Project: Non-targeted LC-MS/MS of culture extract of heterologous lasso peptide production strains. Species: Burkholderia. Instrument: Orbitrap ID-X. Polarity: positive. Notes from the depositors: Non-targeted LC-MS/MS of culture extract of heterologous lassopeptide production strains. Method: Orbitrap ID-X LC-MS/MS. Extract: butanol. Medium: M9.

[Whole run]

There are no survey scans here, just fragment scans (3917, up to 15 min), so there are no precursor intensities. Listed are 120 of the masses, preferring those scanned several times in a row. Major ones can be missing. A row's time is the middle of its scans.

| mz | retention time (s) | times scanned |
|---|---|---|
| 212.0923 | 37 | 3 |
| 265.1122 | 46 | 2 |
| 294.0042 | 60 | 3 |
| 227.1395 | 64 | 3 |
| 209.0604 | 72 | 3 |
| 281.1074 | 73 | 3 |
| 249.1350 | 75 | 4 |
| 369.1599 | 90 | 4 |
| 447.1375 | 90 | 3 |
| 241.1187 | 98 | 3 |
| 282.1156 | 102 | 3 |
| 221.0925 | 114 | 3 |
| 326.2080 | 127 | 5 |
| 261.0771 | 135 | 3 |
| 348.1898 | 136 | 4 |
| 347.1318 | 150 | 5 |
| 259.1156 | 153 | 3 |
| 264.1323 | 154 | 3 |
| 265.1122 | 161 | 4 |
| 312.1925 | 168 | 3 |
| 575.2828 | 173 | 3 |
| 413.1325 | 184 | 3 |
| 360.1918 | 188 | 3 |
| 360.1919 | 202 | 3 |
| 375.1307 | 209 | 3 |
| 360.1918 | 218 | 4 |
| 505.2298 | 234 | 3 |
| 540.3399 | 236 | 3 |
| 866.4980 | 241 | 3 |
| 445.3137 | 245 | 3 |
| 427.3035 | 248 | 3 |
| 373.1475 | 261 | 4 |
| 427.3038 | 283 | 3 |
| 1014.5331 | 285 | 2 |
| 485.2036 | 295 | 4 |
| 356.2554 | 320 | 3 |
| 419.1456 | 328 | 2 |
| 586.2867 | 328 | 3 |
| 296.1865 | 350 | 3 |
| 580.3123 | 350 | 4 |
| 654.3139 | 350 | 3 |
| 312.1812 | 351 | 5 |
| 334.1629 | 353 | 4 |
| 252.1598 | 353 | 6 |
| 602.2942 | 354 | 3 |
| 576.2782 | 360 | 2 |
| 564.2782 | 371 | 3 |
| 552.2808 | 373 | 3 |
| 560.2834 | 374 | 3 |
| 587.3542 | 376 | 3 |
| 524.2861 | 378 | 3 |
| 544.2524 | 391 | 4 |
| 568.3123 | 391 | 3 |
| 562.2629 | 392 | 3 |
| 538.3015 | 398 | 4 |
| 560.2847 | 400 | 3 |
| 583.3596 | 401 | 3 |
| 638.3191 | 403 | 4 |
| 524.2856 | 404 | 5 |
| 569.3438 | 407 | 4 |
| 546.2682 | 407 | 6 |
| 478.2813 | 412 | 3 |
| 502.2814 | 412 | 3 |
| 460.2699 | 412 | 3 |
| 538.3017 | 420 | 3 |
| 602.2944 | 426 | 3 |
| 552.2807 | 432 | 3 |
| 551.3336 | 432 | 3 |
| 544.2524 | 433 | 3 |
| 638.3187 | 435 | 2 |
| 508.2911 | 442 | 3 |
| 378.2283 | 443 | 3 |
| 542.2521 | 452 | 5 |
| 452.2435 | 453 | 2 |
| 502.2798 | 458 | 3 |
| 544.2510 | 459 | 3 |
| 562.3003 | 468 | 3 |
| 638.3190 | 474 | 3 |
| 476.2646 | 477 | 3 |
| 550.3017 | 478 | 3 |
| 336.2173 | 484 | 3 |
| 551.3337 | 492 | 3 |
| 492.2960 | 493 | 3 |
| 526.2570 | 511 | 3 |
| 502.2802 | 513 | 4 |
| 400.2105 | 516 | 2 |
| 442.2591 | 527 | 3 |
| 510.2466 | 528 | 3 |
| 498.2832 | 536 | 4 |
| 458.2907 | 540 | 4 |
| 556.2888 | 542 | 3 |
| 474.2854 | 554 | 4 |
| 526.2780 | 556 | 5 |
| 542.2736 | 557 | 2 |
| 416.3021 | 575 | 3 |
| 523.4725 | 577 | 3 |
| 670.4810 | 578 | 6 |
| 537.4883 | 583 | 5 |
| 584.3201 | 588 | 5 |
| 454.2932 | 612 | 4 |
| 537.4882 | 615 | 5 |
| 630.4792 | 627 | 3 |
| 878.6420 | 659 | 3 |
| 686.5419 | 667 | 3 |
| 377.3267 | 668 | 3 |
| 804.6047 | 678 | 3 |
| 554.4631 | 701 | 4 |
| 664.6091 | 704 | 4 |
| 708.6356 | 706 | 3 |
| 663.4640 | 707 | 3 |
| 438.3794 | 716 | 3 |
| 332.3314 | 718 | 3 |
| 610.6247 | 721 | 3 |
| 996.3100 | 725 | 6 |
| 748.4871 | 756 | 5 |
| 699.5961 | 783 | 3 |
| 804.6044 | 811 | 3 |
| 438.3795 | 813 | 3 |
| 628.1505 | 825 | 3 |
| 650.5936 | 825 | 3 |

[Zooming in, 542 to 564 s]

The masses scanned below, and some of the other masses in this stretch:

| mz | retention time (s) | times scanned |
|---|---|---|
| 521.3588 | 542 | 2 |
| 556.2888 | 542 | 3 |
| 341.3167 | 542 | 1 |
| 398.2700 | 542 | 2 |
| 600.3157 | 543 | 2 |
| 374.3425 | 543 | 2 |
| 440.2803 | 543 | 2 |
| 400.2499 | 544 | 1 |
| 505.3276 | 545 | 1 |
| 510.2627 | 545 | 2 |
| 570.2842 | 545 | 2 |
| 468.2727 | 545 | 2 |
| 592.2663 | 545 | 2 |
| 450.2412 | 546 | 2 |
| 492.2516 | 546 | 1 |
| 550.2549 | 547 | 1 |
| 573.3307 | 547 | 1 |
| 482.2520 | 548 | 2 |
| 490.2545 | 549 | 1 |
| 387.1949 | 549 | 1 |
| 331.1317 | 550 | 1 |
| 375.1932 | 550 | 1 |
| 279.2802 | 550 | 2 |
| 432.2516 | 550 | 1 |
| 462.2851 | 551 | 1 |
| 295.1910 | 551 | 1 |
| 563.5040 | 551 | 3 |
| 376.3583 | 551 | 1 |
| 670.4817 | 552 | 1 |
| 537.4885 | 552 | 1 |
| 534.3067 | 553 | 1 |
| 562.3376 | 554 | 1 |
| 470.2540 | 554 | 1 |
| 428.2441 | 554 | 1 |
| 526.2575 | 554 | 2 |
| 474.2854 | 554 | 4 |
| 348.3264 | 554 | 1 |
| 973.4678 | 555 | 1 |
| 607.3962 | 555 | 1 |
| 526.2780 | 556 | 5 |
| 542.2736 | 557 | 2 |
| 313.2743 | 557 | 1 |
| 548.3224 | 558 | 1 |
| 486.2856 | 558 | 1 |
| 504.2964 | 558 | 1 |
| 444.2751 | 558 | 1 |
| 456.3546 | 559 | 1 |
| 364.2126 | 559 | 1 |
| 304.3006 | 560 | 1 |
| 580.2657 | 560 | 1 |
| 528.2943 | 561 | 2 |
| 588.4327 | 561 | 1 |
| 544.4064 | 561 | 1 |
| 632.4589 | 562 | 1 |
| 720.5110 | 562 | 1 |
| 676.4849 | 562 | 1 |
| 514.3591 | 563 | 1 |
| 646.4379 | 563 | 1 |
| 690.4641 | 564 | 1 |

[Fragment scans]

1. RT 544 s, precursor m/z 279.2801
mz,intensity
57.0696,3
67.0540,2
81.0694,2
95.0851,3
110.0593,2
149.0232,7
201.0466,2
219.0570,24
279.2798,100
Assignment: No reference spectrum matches. No formula scored well. Low-mass fragments fit 95.0851 C7H11+, 81.0694 C6H9+, 67.0540 C5H7+, 57.0696 C4H9+.

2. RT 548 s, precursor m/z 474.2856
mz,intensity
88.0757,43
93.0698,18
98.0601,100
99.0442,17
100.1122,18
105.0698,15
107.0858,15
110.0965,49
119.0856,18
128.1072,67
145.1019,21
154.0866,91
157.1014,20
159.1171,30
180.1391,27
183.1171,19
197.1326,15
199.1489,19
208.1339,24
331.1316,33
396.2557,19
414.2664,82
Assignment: Tentatively CC(=O)OC(C)C=CC(=O)NC1CC(C)C(CC=C(C)C=CC2OC(C)CC3(CO3)C2O)OC1C or a related isomer (C27H41NO7, [M+H-H2O]+).
Fragment ions: 208.1339 = C12H18NO2+; 199.1489 = C15H19+; 197.1326 = C15H17+; 183.1171 = C14H15+; 180.1391 = C11H18NO+; 159.1171 = C12H15+; 157.1014 = C12H13+; 154.0866 = C8H12NO2+; 145.1019 = C11H13+; 128.1072 = C7H14NO+; 119.0856 = C9H11+; 110.0965 = C7H12N+; 107.0858 = C8H11+; 105.0698 = C8H9+; 100.1122 = C6H14N+; 99.0442 = C5H7O2+; 98.0601 = C5H8NO+; 93.0698 = C7H9+; 88.0757 = C4H10NO+
Chance of each structure: CC(=O)OC(C)C=CC(=O)NC1CC(C)C(CC=C(C)C=CC2OC(C)CC3(CO3)C2O)OC1C as [M+H-H2O]+ 11%; CC(=O)OC(C)C=CC(=O)NC1CC(C)C(CC=C(C)C=CC2CC3(CO3)CC(C)(O)O2)OC1C as [M+H-H2O]+ 4%; CC(=O)OC(C)C=CC(=O)NC1CC(C)C(CC=C(C)C=CC2CC3(C=C(C)O2)CO3)OC1C as [M+H]+ (in silico) 3%; other 82%

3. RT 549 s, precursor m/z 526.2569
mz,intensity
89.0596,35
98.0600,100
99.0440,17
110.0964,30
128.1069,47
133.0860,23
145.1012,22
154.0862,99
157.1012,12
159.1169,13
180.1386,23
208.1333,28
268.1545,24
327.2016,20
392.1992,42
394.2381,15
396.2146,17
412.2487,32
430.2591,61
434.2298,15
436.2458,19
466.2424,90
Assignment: C27H41ClNO7+; most likely C27H40ClNO7 as [M+H]+. No structure assigned.
Fragment ions: 434.2298 = C21H37ClNO6+ (loss of C6H4O); 430.2591 = C25H36NO5+ (loss of C2H5ClO2); 412.2487 = C25H34NO4+; 396.2146 = C18H35ClNO6+; 394.2381 = C25H32NO3+; 392.1992 = C22H31ClNO3+; 268.1545 = C14H22NO4+; 208.1333 = C12H18NO2+; 180.1386 = C11H18NO+; 159.1169 = C12H15+; 157.1012 = C12H13+; 154.0862 = C8H12NO2+; 145.1012 = C11H13+; 128.1069 = C7H14NO+; 110.0964 = C7H12N+; 99.0440 = C5H7O2+; 98.0600 = C5H8NO+
Chance of each structure for C27H42ClNO8 [M+H-H2O]+: CC(=O)OC(C)C=CC(=O)NC1CC(C)C(CC=C(C)C=CC2OC(C)(O)CC(O)(CCl)C2O)OC1C 10%; other 90%

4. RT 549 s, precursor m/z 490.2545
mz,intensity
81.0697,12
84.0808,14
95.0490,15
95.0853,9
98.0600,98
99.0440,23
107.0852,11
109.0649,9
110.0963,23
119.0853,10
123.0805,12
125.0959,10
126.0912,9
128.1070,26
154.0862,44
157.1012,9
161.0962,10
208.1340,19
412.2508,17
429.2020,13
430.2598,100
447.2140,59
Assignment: Ion formula C21H42NNaO8P+; adduct and structure open. This ion alone may not settle the call.
Fragment ions: 429.2020 = C19H35NaO7P+ (loss of C2H7NO); 208.1340 = C12H18NO2+; 161.0962 = C11H13O+; 157.1012 = C12H13+; 154.0862 = C8H12NO2+; 128.1070 = C7H14NO+; 126.0912 = C7H12NO+; 125.0959 = C8H13O+; 123.0805 = C8H11O+; 119.0853 = C9H11+; 110.0963 = C7H12N+; 109.0649 = C7H9O+; 107.0852 = C8H11+; 99.0440 = C5H7O2+; 98.0600 = C5H8NO+; 95.0853 = C7H11+; 95.0490 = C6H7O+; 84.0808 = C5H10N+; 81.0697 = C6H9+

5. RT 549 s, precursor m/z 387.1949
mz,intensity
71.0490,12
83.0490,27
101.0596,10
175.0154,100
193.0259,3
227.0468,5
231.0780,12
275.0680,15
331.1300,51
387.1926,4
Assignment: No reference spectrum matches. No formula scored well. Low-mass fragments fit 101.0596 C5H9O2+, 83.0490 C5H7O+, 71.0490 C4H7O+.

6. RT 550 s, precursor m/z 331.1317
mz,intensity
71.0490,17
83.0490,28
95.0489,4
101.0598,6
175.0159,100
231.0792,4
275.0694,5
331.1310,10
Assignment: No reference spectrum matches. No formula scored well. Low-mass fragments fit 101.0598 C5H9O2+, 83.0490 C5H7O+, 71.0490 C4H7O+.

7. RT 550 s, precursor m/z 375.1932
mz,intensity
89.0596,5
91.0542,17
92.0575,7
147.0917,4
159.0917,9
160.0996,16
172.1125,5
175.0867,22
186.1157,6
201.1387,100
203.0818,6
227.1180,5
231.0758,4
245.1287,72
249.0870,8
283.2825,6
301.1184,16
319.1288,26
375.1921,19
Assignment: Tentative composition C20H27N2O5+.
Fragment ions: 375.1921 = precursor; 319.1288 = C16H19N2O5+ (loss of C4H8); 301.1184 = C16H17N2O4+ (loss of C4H10O); 249.0870 = C12H13N2O4+; 245.1287 = C14H17N2O2+; 227.1180 = C14H15N2O+; 203.0818 = C11H11N2O2+; 201.1387 = C13H17N2+; 175.0867 = C10H11N2O+; 172.1125 = C12H14N+; 160.0996 = C10H12N2+•; 159.0917 = C10H11N2+; 147.0917 = C9H11N2+; 91.0542 = C7H7+

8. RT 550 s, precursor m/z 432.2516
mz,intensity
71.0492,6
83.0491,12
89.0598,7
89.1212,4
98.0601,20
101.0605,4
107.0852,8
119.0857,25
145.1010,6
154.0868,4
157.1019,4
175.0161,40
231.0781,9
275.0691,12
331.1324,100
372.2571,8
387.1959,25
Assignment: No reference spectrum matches. No formula scored well. Low-mass fragments fit 145.1010 C11H13+, 119.0857 C9H11+, 107.0852 C8H11+, 98.0601 C5H8NO+, 89.0598 C4H9O2+, 83.0491 C5H7O+, 71.0492 C4H7O+.

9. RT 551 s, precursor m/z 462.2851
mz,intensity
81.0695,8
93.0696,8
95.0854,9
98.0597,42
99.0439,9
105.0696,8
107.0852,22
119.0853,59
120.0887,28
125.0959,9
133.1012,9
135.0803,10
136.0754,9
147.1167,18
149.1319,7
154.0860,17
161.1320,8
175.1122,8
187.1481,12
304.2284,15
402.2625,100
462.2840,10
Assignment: C26H40NO6+; most likely C26H39NO6 as [M+H]+. No structure assigned.
Fragment ions: 462.2840 = precursor; 402.2625 = C24H36NO4+ (loss of C2H4O2); 304.2284 = C19H30NO2+; 187.1481 = C14H19+; 175.1122 = C12H15O+; 161.1320 = C12H17+; 154.0860 = C8H12NO2+; 149.1319 = C11H17+; 147.1167 = C11H15+; 136.0754 = C8H10NO+; 135.0803 = C9H11O+; 133.1012 = C10H13+; 125.0959 = C8H13O+; 119.0853 = C9H11+; 107.0852 = C8H11+; 105.0696 = C8H9+; 99.0439 = C5H7O2+; 98.0597 = C5H8NO+; 95.0854 = C7H11+; 93.0696 = C7H9+; 81.0695 = C6H9+
Chance of each structure: CC(=O)OC(C)C=CC(=O)NC1CC(C)C(CC=C(C)C=CC2CC3(CCO2)CO3)OC1C as [M+H]+ 19%; CC(=O)OC(C)C=CC(=O)NC1CC(C)C(CC=C(C)CCC2OCCC3(CO3)C2O)OC1C as [M+H-H2O]+ 7%; CC(=O)OC(C)C=CC(=O)NC1CCC(CC=C(C)C=CC2CC3(CO3)CC(C)O2)OC1C as [M+H]+ 5%; other 69%

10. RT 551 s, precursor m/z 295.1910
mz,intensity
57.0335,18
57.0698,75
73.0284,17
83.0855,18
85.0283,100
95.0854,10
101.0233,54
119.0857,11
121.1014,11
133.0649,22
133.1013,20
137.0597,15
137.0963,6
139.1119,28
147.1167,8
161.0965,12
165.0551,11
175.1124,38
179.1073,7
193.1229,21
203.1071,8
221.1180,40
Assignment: Ion formula C17H27O4+; adduct and structure open.
Fragment ions: 221.1180 = C13H17O3+ (loss of C4H10O); 193.1229 = C12H17O2+; 179.1073 = C11H15O2+; 175.1124 = C12H15O+; 165.0551 = C9H9O3+; 161.0965 = C11H13O+; 147.1167 = C11H15+; 139.1119 = C9H15O+; 137.0963 = C9H13O+; 137.0597 = C8H9O2+; 133.1013 = C10H13+; 133.0649 = C9H9O+; 121.1014 = C9H13+; 119.0857 = C9H11+; 101.0233 = C4H5O3+; 95.0854 = C7H11+; 85.0283 = C4H5O2+; 83.0855 = C6H11+; 73.0284 = C3H5O2+; 57.0698 = C4H9+; 57.0335 = C3H5O+

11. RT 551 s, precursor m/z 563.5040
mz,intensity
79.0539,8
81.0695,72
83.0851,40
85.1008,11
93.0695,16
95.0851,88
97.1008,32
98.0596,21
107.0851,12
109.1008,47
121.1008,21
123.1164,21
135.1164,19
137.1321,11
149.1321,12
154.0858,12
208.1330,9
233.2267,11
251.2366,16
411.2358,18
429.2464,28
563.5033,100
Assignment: Tentative composition C36H67O4+.
Fragment ions: 563.5033 = precursor; 251.2366 = C17H31O+; 233.2267 = C17H29+; 149.1321 = C11H17+; 137.1321 = C10H17+; 135.1164 = C10H15+; 123.1164 = C9H15+; 121.1008 = C9H13+; 109.1008 = C8H13+; 107.0851 = C8H11+; 97.1008 = C7H13+; 95.0851 = C7H11+; 93.0695 = C7H9+; 85.1008 = C6H13+; 83.0851 = C6H11+; 81.0695 = C6H9+; 79.0539 = C6H7+

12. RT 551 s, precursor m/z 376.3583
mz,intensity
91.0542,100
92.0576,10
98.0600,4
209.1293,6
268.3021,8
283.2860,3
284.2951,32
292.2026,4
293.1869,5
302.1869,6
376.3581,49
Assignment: Ion formula C25H46NO+; adduct and structure open. Class: Benzene and substituted derivatives.
Fragment ions: 376.3581 = precursor; 284.2951 = C18H38NO+ (loss of C7H8); 98.0600 = C5H8NO+; 91.0542 = C7H7+
Chance of each structure for C25H46NO [M]+: benzyl-(2-hydroxyhexadecyl)-dimethylazanium, CCCCCCCCCCCCCCC(O)C[N+](C)(C)Cc1ccccc1 12%; C[N+](C)(CCCCCCCCCCCCCCCCO)Cc1ccccc1 (in silico) 9%; other 79%

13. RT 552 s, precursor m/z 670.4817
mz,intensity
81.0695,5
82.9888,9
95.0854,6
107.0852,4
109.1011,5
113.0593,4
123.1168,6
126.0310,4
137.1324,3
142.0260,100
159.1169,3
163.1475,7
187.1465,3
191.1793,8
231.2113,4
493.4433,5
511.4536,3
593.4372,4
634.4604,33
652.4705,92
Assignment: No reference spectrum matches. No formula scored well. Precursor loses H2O to 652.4705, 2 H2O to 634.4604. Low-mass fragments fit 163.1475 C12H19+, 123.1168 C9H15+, 109.1011 C8H13+, 95.0854 C7H11+.

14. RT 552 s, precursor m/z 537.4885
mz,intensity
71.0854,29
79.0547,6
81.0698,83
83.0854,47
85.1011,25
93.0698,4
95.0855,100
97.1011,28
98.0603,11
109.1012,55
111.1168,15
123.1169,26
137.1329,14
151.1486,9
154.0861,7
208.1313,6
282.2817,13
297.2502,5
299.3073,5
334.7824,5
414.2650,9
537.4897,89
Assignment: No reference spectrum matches. No formula scored well. Low-mass fragments fit 154.0861 C8H12NO2+, 151.1486 C11H19+, 137.1329 C10H17+, 123.1169 C9H15+, 111.1168 C8H15+, 109.1012 C8H13+, 98.0603 C5H8NO+, 97.1011 C7H13+, 95.0855 C7H11+, 85.1011 C6H13+, 83.0854 C6H11+, 81.0698 C6H9+, 79.0547 C6H7+, 71.0854 C5H11+.

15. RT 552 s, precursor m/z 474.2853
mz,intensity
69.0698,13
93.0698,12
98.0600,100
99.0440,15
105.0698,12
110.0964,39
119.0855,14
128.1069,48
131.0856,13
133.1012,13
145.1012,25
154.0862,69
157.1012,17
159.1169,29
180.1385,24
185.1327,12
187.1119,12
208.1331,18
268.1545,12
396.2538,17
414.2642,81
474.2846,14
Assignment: Ion formula C27H40NO6+; adduct and structure open.
Fragment ions: 474.2846 = precursor; 414.2642 = C25H36NO4+ (loss of C2H4O2); 396.2538 = C25H34NO3+ (loss of C2H6O3); 268.1545 = C14H22NO4+; 208.1331 = C12H18NO2+; 187.1119 = C13H15O+; 185.1327 = C14H17+; 180.1385 = C11H18NO+; 159.1169 = C12H15+; 157.1012 = C12H13+; 154.0862 = C8H12NO2+; 145.1012 = C11H13+; 133.1012 = C10H13+; 131.0856 = C10H11+; 128.1069 = C7H14NO+; 119.0855 = C9H11+; 110.0964 = C7H12N+; 105.0698 = C8H9+; 99.0440 = C5H7O2+; 98.0600 = C5H8NO+; 93.0698 = C7H9+; 69.0698 = C5H9+

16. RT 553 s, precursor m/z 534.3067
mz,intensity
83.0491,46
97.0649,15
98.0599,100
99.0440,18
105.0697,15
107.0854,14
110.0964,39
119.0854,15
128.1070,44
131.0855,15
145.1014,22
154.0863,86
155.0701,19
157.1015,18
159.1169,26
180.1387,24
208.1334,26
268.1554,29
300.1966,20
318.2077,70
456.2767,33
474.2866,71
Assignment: C29H44NO8+; most likely C29H43NO8 as [M+H]+. No structure assigned.
Fragment ions: 474.2866 = C27H40NO6+ (loss of C2H4O2); 318.2077 = C19H28NO3+; 300.1966 = C19H26NO2+; 268.1554 = C14H22NO4+; 208.1334 = C12H18NO2+; 180.1387 = C11H18NO+; 159.1169 = C12H15+; 157.1015 = C12H13+; 155.0701 = C8H11O3+; 154.0863 = C8H12NO2+; 145.1014 = C11H13+; 131.0855 = C10H11+; 128.1070 = C7H14NO+; 119.0854 = C9H11+; 110.0964 = C7H12N+; 107.0854 = C8H11+; 105.0697 = C8H9+; 99.0440 = C5H7O2+; 98.0599 = C5H8NO+; 97.0649 = C6H9O+; 83.0491 = C5H7O+
Chance of each structure for C29H43NO8 [M+H]+: CCC(=O)OC(C)C=CC(=O)NC1CC(C)C(CC=C(C)C=CC2CC3(CO3)CC(CC(=O)O)O2)OC1C (in silico) 7%; CC(=O)OC(C)C=CC(=O)NC1CC(C)C(CC=C(C)C=CC2OC(CC(=O)O)CC3(CO3)C2C)OC1C 3%; CC(=O)OC(C)C=CC(=O)NC1CC(C)C(CC=C(C)C=CC2CC3(CC(CC(=O)O)O2)OC3C)OC1C 3%; other 87%

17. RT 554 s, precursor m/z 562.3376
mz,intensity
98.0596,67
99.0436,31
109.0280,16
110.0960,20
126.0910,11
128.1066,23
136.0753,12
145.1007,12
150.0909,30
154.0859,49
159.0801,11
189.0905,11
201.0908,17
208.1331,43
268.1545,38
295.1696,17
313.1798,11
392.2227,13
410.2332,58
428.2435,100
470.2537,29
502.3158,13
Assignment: Tentatively CCCC(=O)CC1CC2(CO2)C(O)C(C=CC(C)=CCC2OC(C)C(NC(=O)C=CC(C)OC(C)=O)CC2C)O1 or a related isomer (C31H47NO8, [M+H]+).
Fragment ions: 502.3158 = C29H44NO6+ (loss of C2H4O2); 428.2435 = C25H34NO5+; 313.1798 = C20H25O3+; 295.1696 = C20H23O2+; 268.1545 = C14H22NO4+; 208.1331 = C12H18NO2+; 201.0908 = C13H13O2+; 189.0905 = C12H13O2+; 159.0801 = C11H11O+; 154.0859 = C8H12NO2+; 150.0909 = C9H12NO+; 145.1007 = C11H13+; 136.0753 = C8H10NO+; 128.1066 = C7H14NO+; 126.0910 = C7H12NO+; 110.0960 = C7H12N+; 109.0280 = C6H5O2+; 99.0436 = C5H7O2+; 98.0596 = C5H8NO+

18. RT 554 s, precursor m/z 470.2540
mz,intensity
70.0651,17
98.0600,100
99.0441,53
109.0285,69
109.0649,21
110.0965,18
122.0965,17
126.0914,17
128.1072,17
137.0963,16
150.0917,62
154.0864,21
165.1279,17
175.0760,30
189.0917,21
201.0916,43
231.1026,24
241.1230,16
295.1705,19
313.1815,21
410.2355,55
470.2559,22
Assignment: Ion formula C27H36NO6+; adduct and structure open. May be an in-source fragment.
Fragment ions: 470.2559 = precursor; 295.1705 = C20H23O2+; 241.1230 = C16H17O2+; 201.0916 = C13H13O2+; 189.0917 = C12H13O2+; 175.0760 = C11H11O2+; 165.1279 = C11H17O+; 154.0864 = C8H12NO2+; 150.0917 = C9H12NO+; 137.0963 = C9H13O+; 128.1072 = C7H14NO+; 126.0914 = C7H12NO+; 122.0965 = C8H12N+; 110.0965 = C7H12N+; 109.0649 = C7H9O+; 109.0285 = C6H5O2+; 99.0441 = C5H7O2+; 98.0600 = C5H8NO+; 70.0651 = C4H8N+

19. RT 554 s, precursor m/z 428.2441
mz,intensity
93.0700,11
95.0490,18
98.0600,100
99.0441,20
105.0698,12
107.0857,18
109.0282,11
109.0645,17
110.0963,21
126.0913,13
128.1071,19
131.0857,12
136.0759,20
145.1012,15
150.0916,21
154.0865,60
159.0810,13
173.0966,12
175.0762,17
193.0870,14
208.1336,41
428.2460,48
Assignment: Tentative composition C25H34NO5+.
Fragment ions: 428.2460 = precursor; 208.1336 = C12H18NO2+; 175.0762 = C11H11O2+; 173.0966 = C12H13O+; 159.0810 = C11H11O+; 154.0865 = C8H12NO2+; 150.0916 = C9H12NO+; 145.1012 = C11H13+; 136.0759 = C8H10NO+; 131.0857 = C10H11+; 128.1071 = C7H14NO+; 126.0913 = C7H12NO+; 110.0963 = C7H12N+; 109.0645 = C7H9O+; 109.0282 = C6H5O2+; 107.0857 = C8H11+; 105.0698 = C8H9+; 99.0441 = C5H7O2+; 98.0600 = C5H8NO+; 95.0490 = C6H7O+; 93.0700 = C7H9+

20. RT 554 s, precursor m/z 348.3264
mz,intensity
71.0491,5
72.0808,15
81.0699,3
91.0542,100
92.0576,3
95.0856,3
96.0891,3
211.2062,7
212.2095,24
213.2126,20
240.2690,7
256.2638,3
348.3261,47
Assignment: C23H42NO+; most likely C23H42NO as [M]+. No structure assigned. Class: Benzene and substituted derivatives.
Fragment ions: 348.3261 = precursor; 240.2690 = C16H34N+; 211.2062 = C14H27O+; 91.0542 = C7H7+; 72.0808 = C4H10N+; 71.0491 = C4H7O+

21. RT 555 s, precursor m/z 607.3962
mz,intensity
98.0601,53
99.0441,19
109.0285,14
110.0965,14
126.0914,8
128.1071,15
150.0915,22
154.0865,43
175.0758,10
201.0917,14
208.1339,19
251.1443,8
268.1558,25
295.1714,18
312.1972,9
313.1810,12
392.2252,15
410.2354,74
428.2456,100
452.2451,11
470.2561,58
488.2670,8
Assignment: C33H55N2O8+; most likely C33H51NO8 as [M+NH4]+. No structure assigned.

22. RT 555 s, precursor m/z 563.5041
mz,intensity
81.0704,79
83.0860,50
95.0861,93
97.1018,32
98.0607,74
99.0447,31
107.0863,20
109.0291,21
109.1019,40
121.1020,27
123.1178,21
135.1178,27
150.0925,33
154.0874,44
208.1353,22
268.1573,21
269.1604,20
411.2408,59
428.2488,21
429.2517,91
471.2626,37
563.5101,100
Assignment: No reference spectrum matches. No formula scored well. Low-mass fragments fit 99.0447 C5H7O2+, 98.0607 C5H8NO+, 97.1018 C7H13+, 95.0861 C7H11+, 83.0860 C6H11+, 81.0704 C6H9+.

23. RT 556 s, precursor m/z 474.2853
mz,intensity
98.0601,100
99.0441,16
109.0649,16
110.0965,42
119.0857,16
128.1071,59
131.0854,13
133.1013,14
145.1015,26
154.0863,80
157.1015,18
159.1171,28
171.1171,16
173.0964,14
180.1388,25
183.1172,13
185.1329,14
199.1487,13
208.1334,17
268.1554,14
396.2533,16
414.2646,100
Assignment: Ion formula C27H40NO6+; adduct and structure open.
Fragment ions: 414.2646 = C25H36NO4+ (loss of C2H4O2); 396.2533 = C25H34NO3+ (loss of C2H6O3); 268.1554 = C14H22NO4+; 208.1334 = C12H18NO2+; 199.1487 = C15H19+; 185.1329 = C14H17+; 183.1172 = C14H15+; 180.1388 = C11H18NO+; 173.0964 = C12H13O+; 171.1171 = C13H15+; 159.1171 = C12H15+; 157.1015 = C12H13+; 154.0863 = C8H12NO2+; 145.1015 = C11H13+; 133.1013 = C10H13+; 131.0854 = C10H11+; 128.1071 = C7H14NO+; 119.0857 = C9H11+; 110.0965 = C7H12N+; 109.0649 = C7H9O+; 99.0441 = C5H7O2+; 98.0601 = C5H8NO+

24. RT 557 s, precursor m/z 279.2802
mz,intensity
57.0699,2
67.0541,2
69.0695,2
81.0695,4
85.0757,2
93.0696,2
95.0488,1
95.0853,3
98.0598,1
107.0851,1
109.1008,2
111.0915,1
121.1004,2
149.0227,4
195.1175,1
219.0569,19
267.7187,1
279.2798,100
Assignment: Tentative composition C18H35N2+. This ion alone may not settle the call.

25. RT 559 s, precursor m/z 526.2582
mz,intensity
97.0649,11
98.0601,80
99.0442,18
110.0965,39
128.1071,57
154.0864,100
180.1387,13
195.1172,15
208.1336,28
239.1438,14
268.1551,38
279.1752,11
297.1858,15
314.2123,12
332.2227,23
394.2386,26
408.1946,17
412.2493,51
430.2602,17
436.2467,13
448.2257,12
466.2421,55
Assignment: C27H41ClNO7+; most likely C27H40ClNO7 as [M+H]+. No structure assigned.
Fragment ions: 448.2257 = C25H35ClNO4+ (loss of C2H6O3); 430.2602 = C25H36NO5+ (loss of C2H5ClO2); 412.2493 = C25H34NO4+; 408.1946 = C22H31ClNO4+; 394.2386 = C25H32NO3+; 332.2227 = C20H30NO3+; 314.2123 = C20H28NO2+; 297.1858 = C20H25O2+; 279.1752 = C20H23O+; 268.1551 = C14H22NO4+; 239.1438 = C17H19O+; 208.1336 = C12H18NO2+; 195.1172 = C15H15+; 180.1387 = C11H18NO+; 154.0864 = C8H12NO2+; 128.1071 = C7H14NO+; 110.0965 = C7H12N+; 99.0442 = C5H7O2+; 98.0601 = C5H8NO+; 97.0649 = C6H9O+
Chance of each structure for C27H42ClNO8 [M+H-H2O]+: CC(=O)OC(C)C=CC(=O)NC1CC(C)C(CC=C(C)C=CC2OC(C)(O)CC(O)(CCl)C2O)OC1C 10%; other 90%

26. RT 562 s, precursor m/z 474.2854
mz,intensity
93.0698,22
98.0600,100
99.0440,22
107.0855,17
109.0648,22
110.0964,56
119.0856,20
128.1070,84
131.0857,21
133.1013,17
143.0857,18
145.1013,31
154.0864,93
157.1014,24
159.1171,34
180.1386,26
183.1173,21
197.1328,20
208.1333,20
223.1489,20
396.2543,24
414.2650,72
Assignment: Tentatively CC(=O)OC(C)C=CC(=O)NC1CC(C)C(CC=C(C)C=CC2OC(C)CC3(CO3)C2O)OC1C or a related isomer (C27H41NO7, [M+H-H2O]+).
Fragment ions: 414.2650 = C25H36NO4+ (loss of C2H4O2); 396.2543 = C25H34NO3+ (loss of C2H6O3); 223.1489 = C17H19+; 208.1333 = C12H18NO2+; 197.1328 = C15H17+; 183.1173 = C14H15+; 180.1386 = C11H18NO+; 159.1171 = C12H15+; 157.1014 = C12H13+; 154.0864 = C8H12NO2+; 145.1013 = C11H13+; 143.0857 = C11H11+; 133.1013 = C10H13+; 131.0857 = C10H11+; 128.1070 = C7H14NO+; 119.0856 = C9H11+; 110.0964 = C7H12N+; 109.0648 = C7H9O+; 107.0855 = C8H11+; 99.0440 = C5H7O2+; 98.0600 = C5H8NO+; 93.0698 = C7H9+
Chance of each structure: CC(=O)OC(C)C=CC(=O)NC1CC(C)C(CC=C(C)C=CC2OC(C)CC3(CO3)C2O)OC1C as [M+H-H2O]+ 11%; CC(=O)OC(C)C=CC(=O)NC1CC(C)C(CC=C(C)C=CC2CC3(CO3)CC(C)(O)O2)OC1C as [M+H-H2O]+ 4%; CC(=O)OC(C)C=CC(=O)NC1CC(C)C(CC=C(C)C=CC2CC3(C=C(C)O2)CO3)OC1C as [M+H]+ (in silico) 3%; other 82%

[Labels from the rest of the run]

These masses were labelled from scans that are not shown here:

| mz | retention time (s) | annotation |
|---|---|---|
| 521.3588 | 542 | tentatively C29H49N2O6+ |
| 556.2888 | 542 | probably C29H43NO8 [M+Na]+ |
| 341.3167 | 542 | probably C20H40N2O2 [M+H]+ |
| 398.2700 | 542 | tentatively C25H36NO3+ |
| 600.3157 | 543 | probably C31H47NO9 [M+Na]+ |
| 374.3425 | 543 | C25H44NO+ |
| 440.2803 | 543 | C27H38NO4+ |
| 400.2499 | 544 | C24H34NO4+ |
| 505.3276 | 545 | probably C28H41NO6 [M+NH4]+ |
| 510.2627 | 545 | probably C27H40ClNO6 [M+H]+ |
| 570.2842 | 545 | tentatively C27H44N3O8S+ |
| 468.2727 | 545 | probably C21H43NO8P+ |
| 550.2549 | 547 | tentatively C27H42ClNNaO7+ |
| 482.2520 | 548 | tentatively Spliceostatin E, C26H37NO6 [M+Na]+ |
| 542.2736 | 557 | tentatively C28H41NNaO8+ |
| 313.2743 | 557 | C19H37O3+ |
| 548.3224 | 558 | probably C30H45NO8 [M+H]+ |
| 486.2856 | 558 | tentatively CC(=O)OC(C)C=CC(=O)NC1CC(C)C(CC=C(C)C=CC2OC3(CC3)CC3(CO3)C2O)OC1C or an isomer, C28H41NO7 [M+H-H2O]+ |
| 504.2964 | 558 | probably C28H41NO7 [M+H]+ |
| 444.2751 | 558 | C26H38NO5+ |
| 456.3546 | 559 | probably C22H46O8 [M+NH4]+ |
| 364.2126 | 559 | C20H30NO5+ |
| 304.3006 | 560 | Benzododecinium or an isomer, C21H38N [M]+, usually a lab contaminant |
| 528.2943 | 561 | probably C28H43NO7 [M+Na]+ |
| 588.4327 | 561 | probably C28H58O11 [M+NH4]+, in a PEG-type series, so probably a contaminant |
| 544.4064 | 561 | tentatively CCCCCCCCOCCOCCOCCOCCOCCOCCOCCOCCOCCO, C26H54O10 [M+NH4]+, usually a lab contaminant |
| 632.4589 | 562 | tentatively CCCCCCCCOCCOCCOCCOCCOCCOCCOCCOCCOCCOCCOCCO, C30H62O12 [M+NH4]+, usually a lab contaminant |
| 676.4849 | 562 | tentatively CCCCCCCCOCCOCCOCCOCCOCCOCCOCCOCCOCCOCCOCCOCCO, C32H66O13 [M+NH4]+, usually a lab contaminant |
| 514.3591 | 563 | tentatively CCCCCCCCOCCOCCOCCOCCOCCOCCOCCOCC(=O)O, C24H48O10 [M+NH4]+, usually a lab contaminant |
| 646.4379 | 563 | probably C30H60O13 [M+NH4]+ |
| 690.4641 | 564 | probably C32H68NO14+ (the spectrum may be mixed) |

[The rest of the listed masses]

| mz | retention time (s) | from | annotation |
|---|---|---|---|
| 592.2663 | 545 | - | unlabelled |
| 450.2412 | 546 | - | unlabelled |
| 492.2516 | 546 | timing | probably [M+H-H2O]+ of the molecule that gives 510.2627 (C27H40ClNO6) |
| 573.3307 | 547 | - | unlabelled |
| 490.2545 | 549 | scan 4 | probably C21H42NNaO8P+ |
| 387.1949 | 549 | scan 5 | unlabelled |
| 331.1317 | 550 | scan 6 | unlabelled |
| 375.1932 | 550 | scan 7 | tentatively C20H27N2O5+ |
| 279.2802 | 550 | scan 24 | tentatively C18H35N2+ |
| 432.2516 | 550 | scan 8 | unlabelled |
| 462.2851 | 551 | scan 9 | probably C26H39NO6 [M+H]+ |
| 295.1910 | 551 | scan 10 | C17H27O4+ |
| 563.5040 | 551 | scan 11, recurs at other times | tentatively C36H67O4+ (perhaps background, or a peak's tail) |
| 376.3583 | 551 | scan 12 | C25H46NO+ |
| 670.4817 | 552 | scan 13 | unlabelled |
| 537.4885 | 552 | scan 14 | unlabelled |
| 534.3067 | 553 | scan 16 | probably C29H43NO8 [M+H]+ |
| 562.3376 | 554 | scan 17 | tentatively CCCC(=O)CC1CC2(CO2)C(O)C(C=CC(C)=CCC2OC(C)C(NC(=O)C=CC(C)OC(C)=O)CC2C)O1 or an isomer, C31H47NO8 [M+H]+ |
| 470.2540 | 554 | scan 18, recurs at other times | C27H36NO6+ (perhaps background, or a peak's tail) |
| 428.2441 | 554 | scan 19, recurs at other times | tentatively C25H34NO5+ (perhaps background, or a peak's tail) |
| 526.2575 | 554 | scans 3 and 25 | probably C27H40ClNO7 [M+H]+ |
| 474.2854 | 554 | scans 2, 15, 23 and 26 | tentatively CC(=O)OC(C)C=CC(=O)NC1CC(C)C(CC=C(C)C=CC2OC(C)CC3(CO3)C2O)OC1C or an isomer, C27H41NO7 [M+H-H2O]+ |
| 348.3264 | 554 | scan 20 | probably C23H42NO [M]+ |
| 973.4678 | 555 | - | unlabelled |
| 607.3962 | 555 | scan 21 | probably C33H51NO8 [M+NH4]+ |
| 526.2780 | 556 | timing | probably [M+Na]+ of the molecule that gives 504.2964 (C28H41NO7) |
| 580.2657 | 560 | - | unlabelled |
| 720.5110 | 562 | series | likely a PEG-type polymer or detergent, in a series 44.026 Da apart in neutral mass |

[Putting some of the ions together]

- At 545 s, 2 masses probably come from one molecule, C27H40ClNO6: 510.2627 [M+H]+ and 492.2516 [M+H-H2O]+.
- At 558 s, 2 masses probably come from one molecule, C28H41NO7: 504.2964 [M+H]+ and 526.2780 [M+Na]+.